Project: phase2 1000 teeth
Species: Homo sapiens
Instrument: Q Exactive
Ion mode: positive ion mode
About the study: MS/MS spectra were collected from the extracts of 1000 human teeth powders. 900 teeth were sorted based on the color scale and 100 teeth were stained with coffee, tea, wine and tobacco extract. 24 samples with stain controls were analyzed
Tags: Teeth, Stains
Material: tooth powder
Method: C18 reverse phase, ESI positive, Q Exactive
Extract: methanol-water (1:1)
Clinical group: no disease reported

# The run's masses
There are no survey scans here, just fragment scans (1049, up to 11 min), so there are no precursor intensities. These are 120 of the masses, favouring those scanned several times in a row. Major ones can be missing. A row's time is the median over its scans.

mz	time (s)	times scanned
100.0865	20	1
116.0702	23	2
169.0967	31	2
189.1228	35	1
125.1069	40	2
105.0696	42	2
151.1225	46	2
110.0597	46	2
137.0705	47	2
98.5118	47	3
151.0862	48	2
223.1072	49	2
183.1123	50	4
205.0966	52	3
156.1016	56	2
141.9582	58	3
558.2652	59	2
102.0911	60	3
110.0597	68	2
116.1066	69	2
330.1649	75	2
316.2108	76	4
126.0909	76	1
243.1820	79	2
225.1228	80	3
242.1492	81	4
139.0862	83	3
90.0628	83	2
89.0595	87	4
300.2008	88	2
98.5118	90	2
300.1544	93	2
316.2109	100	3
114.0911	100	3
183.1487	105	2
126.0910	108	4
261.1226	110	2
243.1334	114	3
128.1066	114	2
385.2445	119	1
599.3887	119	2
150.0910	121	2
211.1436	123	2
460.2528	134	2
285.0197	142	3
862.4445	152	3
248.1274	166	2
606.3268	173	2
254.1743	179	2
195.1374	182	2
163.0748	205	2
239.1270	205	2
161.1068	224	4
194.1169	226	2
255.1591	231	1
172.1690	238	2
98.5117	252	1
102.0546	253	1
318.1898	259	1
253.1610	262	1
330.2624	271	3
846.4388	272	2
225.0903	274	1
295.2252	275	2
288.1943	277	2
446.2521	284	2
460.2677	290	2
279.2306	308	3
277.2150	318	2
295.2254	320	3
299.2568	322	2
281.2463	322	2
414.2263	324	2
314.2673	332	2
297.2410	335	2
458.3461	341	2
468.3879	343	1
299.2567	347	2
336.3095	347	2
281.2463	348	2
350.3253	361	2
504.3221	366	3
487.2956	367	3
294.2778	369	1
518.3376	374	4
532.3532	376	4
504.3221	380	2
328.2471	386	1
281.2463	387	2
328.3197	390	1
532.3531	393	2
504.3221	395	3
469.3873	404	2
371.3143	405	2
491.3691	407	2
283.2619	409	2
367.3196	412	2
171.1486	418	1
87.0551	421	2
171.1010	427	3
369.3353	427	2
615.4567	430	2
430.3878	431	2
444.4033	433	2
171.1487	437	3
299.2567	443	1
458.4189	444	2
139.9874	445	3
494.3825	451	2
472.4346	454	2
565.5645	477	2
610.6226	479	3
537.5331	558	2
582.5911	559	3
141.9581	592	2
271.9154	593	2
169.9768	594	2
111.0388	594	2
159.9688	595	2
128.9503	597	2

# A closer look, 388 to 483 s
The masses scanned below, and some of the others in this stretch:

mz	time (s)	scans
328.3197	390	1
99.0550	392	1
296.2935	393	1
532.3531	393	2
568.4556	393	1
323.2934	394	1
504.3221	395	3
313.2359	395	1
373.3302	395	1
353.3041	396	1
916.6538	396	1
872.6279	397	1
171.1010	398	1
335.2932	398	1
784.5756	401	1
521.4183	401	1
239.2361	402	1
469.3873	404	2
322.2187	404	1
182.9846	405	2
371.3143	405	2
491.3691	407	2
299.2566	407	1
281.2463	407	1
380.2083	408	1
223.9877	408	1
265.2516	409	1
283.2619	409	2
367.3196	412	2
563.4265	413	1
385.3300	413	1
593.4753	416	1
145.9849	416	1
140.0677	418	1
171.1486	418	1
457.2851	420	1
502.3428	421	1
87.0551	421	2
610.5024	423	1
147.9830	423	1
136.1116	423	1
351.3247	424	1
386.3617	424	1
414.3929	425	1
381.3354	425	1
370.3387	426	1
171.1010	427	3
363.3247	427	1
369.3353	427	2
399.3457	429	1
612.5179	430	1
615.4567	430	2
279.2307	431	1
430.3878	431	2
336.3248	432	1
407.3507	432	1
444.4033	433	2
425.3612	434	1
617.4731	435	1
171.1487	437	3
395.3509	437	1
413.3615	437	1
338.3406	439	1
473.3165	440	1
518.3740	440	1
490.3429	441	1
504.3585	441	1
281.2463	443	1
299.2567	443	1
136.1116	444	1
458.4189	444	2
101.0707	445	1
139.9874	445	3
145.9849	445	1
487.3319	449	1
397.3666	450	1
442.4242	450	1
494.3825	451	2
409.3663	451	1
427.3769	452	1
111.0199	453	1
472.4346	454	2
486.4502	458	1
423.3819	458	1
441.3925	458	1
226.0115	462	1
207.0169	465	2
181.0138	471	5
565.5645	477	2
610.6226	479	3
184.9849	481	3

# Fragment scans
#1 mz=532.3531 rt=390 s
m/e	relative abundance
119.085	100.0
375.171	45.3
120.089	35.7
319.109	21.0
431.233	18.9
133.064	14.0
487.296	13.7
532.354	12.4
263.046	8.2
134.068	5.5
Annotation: Precursor loses C2H7N to 487.296. Fragments with one fitting formula: 119.085 C9H11+. No formula scored well. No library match.

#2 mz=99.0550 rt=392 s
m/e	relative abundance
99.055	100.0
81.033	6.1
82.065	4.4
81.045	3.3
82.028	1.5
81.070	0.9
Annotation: Ion C4H7N2O+, likely [M+H]+ of C4H6N2O; structure open.

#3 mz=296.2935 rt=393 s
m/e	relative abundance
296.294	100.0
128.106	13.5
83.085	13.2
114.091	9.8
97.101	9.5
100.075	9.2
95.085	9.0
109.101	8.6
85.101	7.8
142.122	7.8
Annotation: Composition C19H38NO+; not identified further. Confidence 0.99.
Annotated peaks:
  296.294 = C19H38NO+ precursor
  142.122 = C8H16NO+ (C11H22 lost)
  128.106 = C7H14NO+ (C12H24 lost)
  114.091 = C6H12NO+ (C13H26 lost)
  109.101 = C8H13+ (C11H25NO lost)
  100.075 = C5H10NO+ (C14H28 lost)
  97.101 = C7H13+ (C12H25NO lost)
  95.085 = C7H11+
  85.101 = C6H13+
  83.085 = C6H11+

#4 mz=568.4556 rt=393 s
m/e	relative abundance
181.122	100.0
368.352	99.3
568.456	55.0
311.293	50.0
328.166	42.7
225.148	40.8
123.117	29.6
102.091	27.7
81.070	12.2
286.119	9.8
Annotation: Best ion formula, uncertain: C33H62NO6+. Confidence 0.63.
Annotated peaks:
  568.456 = C33H62NO6+ precursor
  368.352 = C23H46NO2+
  311.293 = C20H39O2+
  225.148 = C13H21O3+
  181.122 = C11H17O2+
  123.117 = C9H15+
  102.091 = C5H12NO+
  81.070 = C6H9+

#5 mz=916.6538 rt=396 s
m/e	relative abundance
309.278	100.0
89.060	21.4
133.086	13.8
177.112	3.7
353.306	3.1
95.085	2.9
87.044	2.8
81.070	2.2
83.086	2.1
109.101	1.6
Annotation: Likely CCCCCCCCC=CCCCCCCCC(=O)OCCOCCOCCOCCOCCOCCOCCOCCOCCOCCOCCOCCOCCOCCO or a close isomer (C46H90O16, [M+NH4]+). Confidence 0.75.
Annotated peaks:
  309.278 = C20H37O2+
  133.086 = C6H13O3+
  89.060 = C4H9O2+

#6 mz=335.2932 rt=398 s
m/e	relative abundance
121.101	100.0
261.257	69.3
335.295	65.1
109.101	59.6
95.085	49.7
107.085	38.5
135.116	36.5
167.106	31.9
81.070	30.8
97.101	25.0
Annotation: Composition C22H39O2+; not identified further. Confidence 1.00.
Annotated peaks:
  335.295 = C22H39O2+ precursor
  261.257 = C19H33+ (C3H6O2 lost)
  167.106 = C10H15O2+ (C12H24 lost)
  135.116 = C10H15+
  121.101 = C9H13+
  109.101 = C8H13+
  107.085 = C8H11+
  97.101 = C7H13+
  95.085 = C7H11+
  81.070 = C6H9+

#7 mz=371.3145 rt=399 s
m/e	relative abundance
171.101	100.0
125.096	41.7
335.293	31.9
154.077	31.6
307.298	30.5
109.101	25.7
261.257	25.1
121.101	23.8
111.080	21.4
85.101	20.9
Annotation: Ion C22H43O4+, likely [M+H]+ of C22H42O4; structure open. Confidence 0.90.
Annotated peaks:
  335.293 = C22H39O2+ (2 H2O lost)
  307.298 = C21H39O+ (CH2O2 + H2O lost)
  261.257 = C19H33+
  171.101 = C9H15O3+
  125.096 = C8H13O+
  121.101 = C9H13+
  111.080 = C7H11O+
  109.101 = C8H13+
  85.101 = C6H13+

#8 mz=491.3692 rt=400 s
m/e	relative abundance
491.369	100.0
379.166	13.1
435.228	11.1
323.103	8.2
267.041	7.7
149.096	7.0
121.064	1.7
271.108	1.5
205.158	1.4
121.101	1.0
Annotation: Best ion formula, uncertain: C28H52NaO5+. A better scan would help confirm this.

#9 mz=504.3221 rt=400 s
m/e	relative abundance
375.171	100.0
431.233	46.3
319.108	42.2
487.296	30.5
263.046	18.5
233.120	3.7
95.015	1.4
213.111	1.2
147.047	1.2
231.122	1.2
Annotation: [M+NH4]+ of C29H43O4P; best candidate, uncertain: CC(C)(C)c1cc2c(c(C(C)(C)C)c1)OP(=O)(O)Oc1c(cc(C(C)(C)C)cc1C(C)(C)C)C2. Confidence 0.63.
Structure candidates for C29H43O4P [M+NH4]+, most likely first:
  CC(C)(C)c1cc2c(c(C(C)(C)C)c1)OP(=O)(O)Oc1c(cc(C(C)(C)C)cc1C(C)(C)C)C2, p=63%
  something else, p=37%
Annotated peaks:
  487.296 = C29H44O4P+ (NH3 lost)
  431.233 = C25H36O4P+ (C4H11N lost)
  375.171 = C21H28O4P+ (C8H19N lost)
  319.108 = C17H20O4P+ (C12H27N lost)
  263.046 = C13H12O4P+

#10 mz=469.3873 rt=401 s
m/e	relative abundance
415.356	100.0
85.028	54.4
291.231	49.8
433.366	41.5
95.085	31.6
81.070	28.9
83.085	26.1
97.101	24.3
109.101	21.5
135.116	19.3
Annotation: Best ion formula, uncertain: C28H53O5+. A better scan would help confirm this. Confidence 0.72.
Annotated peaks:
  433.366 = C28H49O3+ (2 H2O lost)
  415.356 = C28H47O2+ (3 H2O lost)
  135.116 = C10H15+
  109.101 = C8H13+
  97.101 = C7H13+
  95.085 = C7H11+
  85.028 = C4H5O2+
  83.085 = C6H11+
  81.070 = C6H9+

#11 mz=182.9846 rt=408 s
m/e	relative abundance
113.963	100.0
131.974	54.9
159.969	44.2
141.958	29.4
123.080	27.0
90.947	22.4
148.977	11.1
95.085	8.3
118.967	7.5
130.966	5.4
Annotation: Likely iron adduct ion: FeC5H7N2O2+. A better scan would help confirm this. Confidence 0.91.

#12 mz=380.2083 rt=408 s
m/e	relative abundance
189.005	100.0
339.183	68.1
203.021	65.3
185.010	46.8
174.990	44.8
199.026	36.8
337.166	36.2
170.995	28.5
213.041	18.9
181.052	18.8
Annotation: Reads as metal adduct ion. A better scan would help confirm this. Confidence 0.85.

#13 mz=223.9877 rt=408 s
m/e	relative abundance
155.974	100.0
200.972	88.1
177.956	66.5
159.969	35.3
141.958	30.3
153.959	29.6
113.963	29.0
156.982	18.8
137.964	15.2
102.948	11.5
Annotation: Reads as inorganic or metal-containing ion. Confidence 0.80.

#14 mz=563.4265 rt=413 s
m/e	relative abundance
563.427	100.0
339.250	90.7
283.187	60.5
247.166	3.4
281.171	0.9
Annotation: Best ion formula, uncertain: C32H60NaO6+. Confidence 0.67.
Annotated peaks:
  563.427 = C32H60NaO6+ precursor
  339.250 = C18H36NaO4+
  283.187 = C14H28NaO4+

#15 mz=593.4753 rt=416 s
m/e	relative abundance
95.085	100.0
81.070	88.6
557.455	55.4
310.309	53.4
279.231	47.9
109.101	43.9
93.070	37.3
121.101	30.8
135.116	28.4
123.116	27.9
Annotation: Best ion formula, uncertain: C36H65O6+. Confidence 0.50.
Annotated peaks:
  557.455 = C36H61O4+ (2 H2O lost)
  279.231 = C18H31O2+
  135.116 = C10H15+
  123.116 = C9H15+
  121.101 = C9H13+
  109.101 = C8H13+
  95.085 = C7H11+
  93.070 = C7H9+
  81.070 = C6H9+

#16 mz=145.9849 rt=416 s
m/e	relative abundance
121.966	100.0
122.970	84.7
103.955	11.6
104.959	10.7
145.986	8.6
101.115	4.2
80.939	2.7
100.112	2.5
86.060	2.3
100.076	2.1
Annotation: Reads as inorganic or metal-containing ion. Confidence 0.80.

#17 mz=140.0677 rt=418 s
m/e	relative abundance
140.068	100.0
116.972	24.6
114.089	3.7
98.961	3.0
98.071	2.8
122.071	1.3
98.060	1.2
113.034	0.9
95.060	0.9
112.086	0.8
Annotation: Reads as inorganic or metal-containing ion. Confidence 0.80.

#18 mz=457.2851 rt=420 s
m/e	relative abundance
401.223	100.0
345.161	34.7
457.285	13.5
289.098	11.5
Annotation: Ion C28H42O3P+, likely [M+H]+ of C28H41O3P; structure open. Confidence 0.71.
Structure candidates for C28H41O3P [M+H]+, most likely first:
  CC(C)(C)c1cc(C(C)(C)C)c2op(O)oc3c(C(C)(C)C)cc(C(C)(C)C)cc3c2c1, p=27%
  something else, p=73%
Annotated peaks:
  457.285 = C28H42O3P+ precursor
  401.223 = C24H34O3P+ (C4H8 lost)
  345.161 = C20H26O3P+ (C8H16 lost)
  289.098 = C16H18O3P+ (C12H24 lost)

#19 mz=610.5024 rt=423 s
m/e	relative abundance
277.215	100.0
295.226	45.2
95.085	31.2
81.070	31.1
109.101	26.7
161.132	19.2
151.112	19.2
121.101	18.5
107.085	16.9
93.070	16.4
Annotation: Ion C36H68NO6+, likely [M+NH4]+ of C36H64O6; structure open. Confidence 0.76.
Annotated peaks:
  295.226 = C18H31O3+
  277.215 = C18H29O2+
  161.132 = C12H17+
  151.112 = C10H15O+
  121.101 = C9H13+
  109.101 = C8H13+
  107.085 = C8H11+
  95.085 = C7H11+
  93.070 = C7H9+
  81.070 = C6H9+

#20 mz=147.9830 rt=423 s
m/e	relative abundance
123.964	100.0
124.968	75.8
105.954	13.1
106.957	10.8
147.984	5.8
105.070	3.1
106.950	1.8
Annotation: Reads as inorganic or metal-containing ion. Confidence 0.80.

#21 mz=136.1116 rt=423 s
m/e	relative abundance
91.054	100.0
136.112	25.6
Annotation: Composition C9H14N+; not identified further. Confidence 0.98. Likely class: Benzene and substituted derivatives. A better scan would help confirm this.
Annotated peaks:
  136.112 = C9H14N+ precursor
  91.054 = C7H7+ (C2H7N lost)

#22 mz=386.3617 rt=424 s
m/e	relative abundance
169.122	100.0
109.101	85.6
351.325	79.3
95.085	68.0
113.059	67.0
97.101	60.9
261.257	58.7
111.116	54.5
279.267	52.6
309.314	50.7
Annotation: Ion C23H48NO3+, likely [M+NH4]+ of C23H44O3; structure open. Confidence 0.85.
Annotated peaks:
  351.325 = C23H43O2+ (H2O + NH3 lost)
  309.314 = C21H41O+ (C2H7NO2 lost)
  169.122 = C10H17O2+
  113.059 = C6H9O2+
  111.116 = C8H15+
  109.101 = C8H13+
  97.101 = C7H13+
  95.085 = C7H11+

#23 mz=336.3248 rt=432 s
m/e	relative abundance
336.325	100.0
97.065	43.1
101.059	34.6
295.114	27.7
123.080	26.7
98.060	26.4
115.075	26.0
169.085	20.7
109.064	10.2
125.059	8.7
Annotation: Best ion formula, uncertain: C22H42NO+.

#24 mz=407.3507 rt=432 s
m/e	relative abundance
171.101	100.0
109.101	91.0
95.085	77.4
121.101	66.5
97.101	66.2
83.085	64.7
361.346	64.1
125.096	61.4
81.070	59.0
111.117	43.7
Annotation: Composition C26H47O3+; not identified further. Confidence 0.98.
Annotated peaks:
  361.346 = C25H45O+ (CH2O2 lost)
  171.101 = C9H15O3+
  125.096 = C8H13O+
  121.101 = C9H13+
  111.117 = C8H15+
  109.101 = C8H13+
  97.101 = C7H13+
  95.085 = C7H11+
  83.085 = C6H11+
  81.070 = C6H9+

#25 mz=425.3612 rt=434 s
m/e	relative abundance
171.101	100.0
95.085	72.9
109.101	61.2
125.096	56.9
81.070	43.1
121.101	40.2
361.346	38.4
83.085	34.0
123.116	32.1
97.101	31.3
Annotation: Composition C26H49O4+; not identified further. Confidence 0.99.
Annotated peaks:
  361.346 = C25H45O+ (CH2O2 + H2O lost)
  171.101 = C9H15O3+
  125.096 = C8H13O+
  123.116 = C9H15+
  121.101 = C9H13+
  109.101 = C8H13+
  97.101 = C7H13+
  95.085 = C7H11+
  83.085 = C6H11+
  81.070 = C6H9+

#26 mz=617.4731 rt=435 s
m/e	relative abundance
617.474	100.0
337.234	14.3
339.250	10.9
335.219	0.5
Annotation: Best ion formula, uncertain: C36H66NaO6+. Confidence 0.68.
Annotated peaks:
  617.474 = C36H66NaO6+ precursor
  339.250 = C18H36NaO4+
  337.234 = C18H34NaO4+

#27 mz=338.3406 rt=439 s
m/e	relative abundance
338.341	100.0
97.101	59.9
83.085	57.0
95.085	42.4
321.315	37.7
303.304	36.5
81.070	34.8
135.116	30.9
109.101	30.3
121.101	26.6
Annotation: Ion C22H44NO+, likely [M+H]+ of C22H43NO; structure open. Confidence 0.98. Likely class: Fatty Acyls.
Annotated peaks:
  338.341 = C22H44NO+ precursor
  321.315 = C22H41O+ (NH3 lost)
  303.304 = C22H39+ (H2O + NH3 lost)
  135.116 = C10H15+
  121.101 = C9H13+
  109.101 = C8H13+
  97.101 = C7H13+
  95.085 = C7H11+
  83.085 = C6H11+
  81.070 = C6H9+

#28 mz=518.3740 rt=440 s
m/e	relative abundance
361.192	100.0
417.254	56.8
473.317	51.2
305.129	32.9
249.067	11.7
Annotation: Precursor loses C2H7N to 473.317. Formula candidates: C31H53NO3P+ 0.25. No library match.

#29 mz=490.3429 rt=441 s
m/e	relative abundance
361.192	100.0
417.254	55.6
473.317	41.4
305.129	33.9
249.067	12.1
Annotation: Best ion formula, uncertain: C29H49NO3P+. Confidence 0.78. Likely class: Benzene and substituted derivatives.
Annotated peaks:
  473.317 = C29H46O3P+ (NH3 lost)
  417.254 = C25H38O3P+ (C4H11N lost)
  361.192 = C21H30O3P+ (C8H19N lost)
  305.129 = C17H22O3P+ (C12H27N lost)
  249.067 = C13H14O3P+

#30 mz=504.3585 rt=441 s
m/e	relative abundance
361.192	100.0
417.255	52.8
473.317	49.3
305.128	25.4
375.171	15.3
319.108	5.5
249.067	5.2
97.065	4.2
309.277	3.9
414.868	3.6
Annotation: Best ion formula, uncertain: C30H51NO3P+. This ion alone may not settle the call. Confidence 0.51.
Annotated peaks:
  473.317 = C29H46O3P+ (CH5N lost)
  417.255 = C25H38O3P+ (C5H13N lost)
  361.192 = C21H30O3P+ (C9H21N lost)
  249.067 = C13H14O3P+

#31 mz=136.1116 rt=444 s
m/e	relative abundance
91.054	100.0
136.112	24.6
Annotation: Composition C9H14N+; not identified further. A better scan would help confirm this. Confidence 0.98.
Annotated peaks:
  136.112 = C9H14N+ precursor
  91.054 = C7H7+ (C2H7N lost)

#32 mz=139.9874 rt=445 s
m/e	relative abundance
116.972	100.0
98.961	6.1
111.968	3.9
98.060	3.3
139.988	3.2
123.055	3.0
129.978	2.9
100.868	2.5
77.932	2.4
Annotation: Reads as inorganic or metal-containing ion. A better scan would help confirm this. Confidence 0.78.

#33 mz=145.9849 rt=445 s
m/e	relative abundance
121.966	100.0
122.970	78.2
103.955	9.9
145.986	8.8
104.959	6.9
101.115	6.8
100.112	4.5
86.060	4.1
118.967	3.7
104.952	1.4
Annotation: Reads as inorganic or metal-containing ion. Confidence 0.80.

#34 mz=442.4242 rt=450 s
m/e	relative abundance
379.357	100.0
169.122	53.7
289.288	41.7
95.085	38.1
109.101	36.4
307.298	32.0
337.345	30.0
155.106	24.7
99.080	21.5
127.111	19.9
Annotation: Ion C27H56NO3+, likely [M+NH4]+ of C27H52O3; structure open. Confidence 0.77.
Annotated peaks:
  379.357 = C25H47O2+
  337.345 = C23H45O+ (C4H11NO2 lost)
  169.122 = C10H17O2+
  155.106 = C9H15O2+
  127.111 = C8H15O+
  109.101 = C8H13+
  99.080 = C6H11O+
  95.085 = C7H11+

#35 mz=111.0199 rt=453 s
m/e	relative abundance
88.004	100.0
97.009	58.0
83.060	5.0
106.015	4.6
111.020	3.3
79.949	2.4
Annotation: Best ion formula, uncertain: C2H8O3P+. A better scan would help confirm this.

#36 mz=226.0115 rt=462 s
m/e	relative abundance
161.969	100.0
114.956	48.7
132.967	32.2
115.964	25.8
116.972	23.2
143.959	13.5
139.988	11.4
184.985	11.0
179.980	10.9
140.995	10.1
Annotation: Reads as inorganic or metal-containing ion. Confidence 0.80.

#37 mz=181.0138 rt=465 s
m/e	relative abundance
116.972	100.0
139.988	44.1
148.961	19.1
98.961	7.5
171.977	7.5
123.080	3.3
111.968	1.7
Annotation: Reads as inorganic or metal-containing ion. Confidence 0.80.

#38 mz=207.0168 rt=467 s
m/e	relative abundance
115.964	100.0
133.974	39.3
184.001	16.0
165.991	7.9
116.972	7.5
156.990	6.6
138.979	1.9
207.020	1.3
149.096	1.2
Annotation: Reads as inorganic or metal-containing ion. Confidence 0.80.

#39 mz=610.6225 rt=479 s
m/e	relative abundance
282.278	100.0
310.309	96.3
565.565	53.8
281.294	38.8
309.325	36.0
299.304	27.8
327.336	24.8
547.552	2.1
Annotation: Best ion formula, uncertain: C38H80N3O2+. This ion alone may not settle the call. Confidence 0.56.
Annotated peaks:
  565.565 = C36H73N2O2+ (C2H7N lost)
  327.336 = C20H43N2O+
  310.309 = C20H40NO+
  309.325 = C20H41N2+
  299.304 = C18H39N2O+
  282.278 = C18H36NO+
  281.294 = C18H37N2+

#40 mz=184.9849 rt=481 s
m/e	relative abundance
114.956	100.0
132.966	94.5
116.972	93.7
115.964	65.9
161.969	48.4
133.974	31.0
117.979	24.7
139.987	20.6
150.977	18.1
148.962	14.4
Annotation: Reads as inorganic or metal-containing ion. Confidence 0.80.

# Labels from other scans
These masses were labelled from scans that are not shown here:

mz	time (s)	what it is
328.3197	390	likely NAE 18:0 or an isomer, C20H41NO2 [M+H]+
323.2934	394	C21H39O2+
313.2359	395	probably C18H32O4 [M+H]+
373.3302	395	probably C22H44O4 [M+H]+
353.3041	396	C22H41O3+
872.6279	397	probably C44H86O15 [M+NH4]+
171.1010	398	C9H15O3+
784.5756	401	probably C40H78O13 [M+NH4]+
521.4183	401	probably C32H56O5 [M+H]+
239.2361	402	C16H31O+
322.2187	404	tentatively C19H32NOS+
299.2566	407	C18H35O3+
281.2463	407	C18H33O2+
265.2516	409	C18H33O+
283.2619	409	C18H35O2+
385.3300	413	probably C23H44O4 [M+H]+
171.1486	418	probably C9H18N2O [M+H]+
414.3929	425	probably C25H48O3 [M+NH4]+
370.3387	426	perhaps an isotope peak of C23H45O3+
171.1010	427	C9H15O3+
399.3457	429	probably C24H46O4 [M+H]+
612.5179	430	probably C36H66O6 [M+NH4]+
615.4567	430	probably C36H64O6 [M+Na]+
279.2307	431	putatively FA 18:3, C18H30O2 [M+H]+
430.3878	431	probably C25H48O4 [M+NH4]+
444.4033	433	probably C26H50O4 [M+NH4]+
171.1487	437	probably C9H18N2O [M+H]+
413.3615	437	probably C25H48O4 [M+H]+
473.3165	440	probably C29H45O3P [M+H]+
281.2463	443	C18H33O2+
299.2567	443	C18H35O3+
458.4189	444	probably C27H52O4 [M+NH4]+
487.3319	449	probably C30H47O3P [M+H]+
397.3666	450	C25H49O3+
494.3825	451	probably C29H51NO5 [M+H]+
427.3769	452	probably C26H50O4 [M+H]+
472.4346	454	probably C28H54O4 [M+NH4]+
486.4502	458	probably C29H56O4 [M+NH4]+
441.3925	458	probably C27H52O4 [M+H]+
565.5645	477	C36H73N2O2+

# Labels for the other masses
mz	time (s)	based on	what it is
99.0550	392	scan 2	probably C4H6N2O [M+H]+
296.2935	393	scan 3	C19H38NO+
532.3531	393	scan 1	unknown
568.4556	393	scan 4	tentatively C33H62NO6+
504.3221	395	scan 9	tentatively CC(C)(C)c1cc2c(c(C(C)(C)C)c1)OP(=O)(O)Oc1c(cc(C(C)(C)C)cc1C(C)(C)C)C2, C29H43O4P [M+NH4]+, usually a lab contaminant
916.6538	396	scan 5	likely CCCCCCCCC=CCCCCCCCC(=O)OCCOCCOCCOCCOCCOCCOCCOCCOCCOCCOCCOCCOCCOCCO or an isomer, C46H90O16 [M+NH4]+, usually a lab contaminant
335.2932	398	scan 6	C22H39O2+
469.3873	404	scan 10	tentatively C28H53O5+
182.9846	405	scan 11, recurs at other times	probably an iron adduct ion (perhaps background, or a peak's tail)
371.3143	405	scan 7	probably C22H42O4 [M+H]+
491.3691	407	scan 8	tentatively C28H52NaO5+
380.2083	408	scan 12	probably a metal adduct ion
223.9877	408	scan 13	probably an inorganic or metal-containing ion
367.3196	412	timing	probably [M+H-H2O]+ of the molecule that gives 385.3300 (C23H44O4)
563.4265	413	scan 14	tentatively C32H60NaO6+
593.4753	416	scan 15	tentatively C36H65O6+
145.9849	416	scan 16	probably an inorganic or metal-containing ion
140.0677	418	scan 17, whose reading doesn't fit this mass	unknown
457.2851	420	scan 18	probably C28H41O3P [M+H]+
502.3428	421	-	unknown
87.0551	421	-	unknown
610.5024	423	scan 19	probably C36H64O6 [M+NH4]+
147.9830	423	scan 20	probably an inorganic or metal-containing ion
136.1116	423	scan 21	probably C9H14N+
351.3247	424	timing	probably [M+H-H2O]+ of the molecule that gives 386.3617 (C23H44O3)
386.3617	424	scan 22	probably C23H44O3 [M+NH4]+
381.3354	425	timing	probably [M+H-H2O]+ of the molecule that gives 399.3457 (C24H46O4)
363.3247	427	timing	probably [M+H-2H2O]+ of the molecule that gives 399.3457 (C24H46O4)
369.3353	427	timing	probably [M+H]+ of the molecule that gives 386.3617 (C23H44O3)
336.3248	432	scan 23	tentatively C22H42NO+
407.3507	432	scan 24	C26H47O3+
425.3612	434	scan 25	C26H49O4+
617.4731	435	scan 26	tentatively C36H66NaO6+
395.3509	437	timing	probably [M+H-H2O]+ of the molecule that gives 413.3615 (C25H48O4)
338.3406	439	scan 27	probably C22H43NO [M+H]+
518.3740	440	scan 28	unknown
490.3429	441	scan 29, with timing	probably [M+NH4]+ of the molecule that gives 473.3165 (C29H45O3P)
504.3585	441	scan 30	tentatively C30H51NO3P+
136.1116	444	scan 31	probably C9H14N+
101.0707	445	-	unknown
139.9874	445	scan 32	probably an inorganic or metal-containing ion
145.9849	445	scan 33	probably an inorganic or metal-containing ion
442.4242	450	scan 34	probably C27H52O3 [M+NH4]+
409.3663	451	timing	probably [M+H-H2O]+ of the molecule that gives 427.3769 (C26H50O4)
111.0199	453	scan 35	tentatively C2H8O3P+
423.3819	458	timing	probably [M+H-H2O]+ of the molecule that gives 441.3925 (C27H52O4)
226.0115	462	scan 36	probably an inorganic or metal-containing ion
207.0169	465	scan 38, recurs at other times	probably an inorganic or metal-containing ion (perhaps background, or a peak's tail)
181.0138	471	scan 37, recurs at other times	probably an inorganic or metal-containing ion (perhaps background, or a peak's tail)
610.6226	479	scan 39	tentatively C38H80N3O2+
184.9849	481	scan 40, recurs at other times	probably an inorganic or metal-containing ion (perhaps background, or a peak's tail)

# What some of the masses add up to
- At 413 s, 2 masses probably come from one molecule, C23H44O4: 385.3300 [M+H]+ and 367.3196 [M+H-H2O]+.
- At 424 s, 3 masses probably come from one molecule, C23H44O3: 386.3617 [M+NH4]+, 369.3353 [M+H]+ and 351.3247 [M+H-H2O]+.
- At 429 s, 3 masses probably come from one molecule, C24H46O4: 399.3457 [M+H]+, 381.3354 [M+H-H2O]+ and 363.3247 [M+H-2H2O]+.
- At 437 s, 2 masses probably come from one molecule, C25H48O4: 413.3615 [M+H]+ and 395.3509 [M+H-H2O]+.
- At 440 s, 2 masses probably come from one molecule, C29H45O3P: 473.3165 [M+H]+ and 490.3429 [M+NH4]+.
- At 452 s, 2 masses probably come from one molecule, C26H50O4: 427.3769 [M+H]+ and 409.3663 [M+H-H2O]+.
- At 458 s, 2 masses probably come from one molecule, C27H52O4: 441.3925 [M+H]+ and 423.3819 [M+H-H2O]+.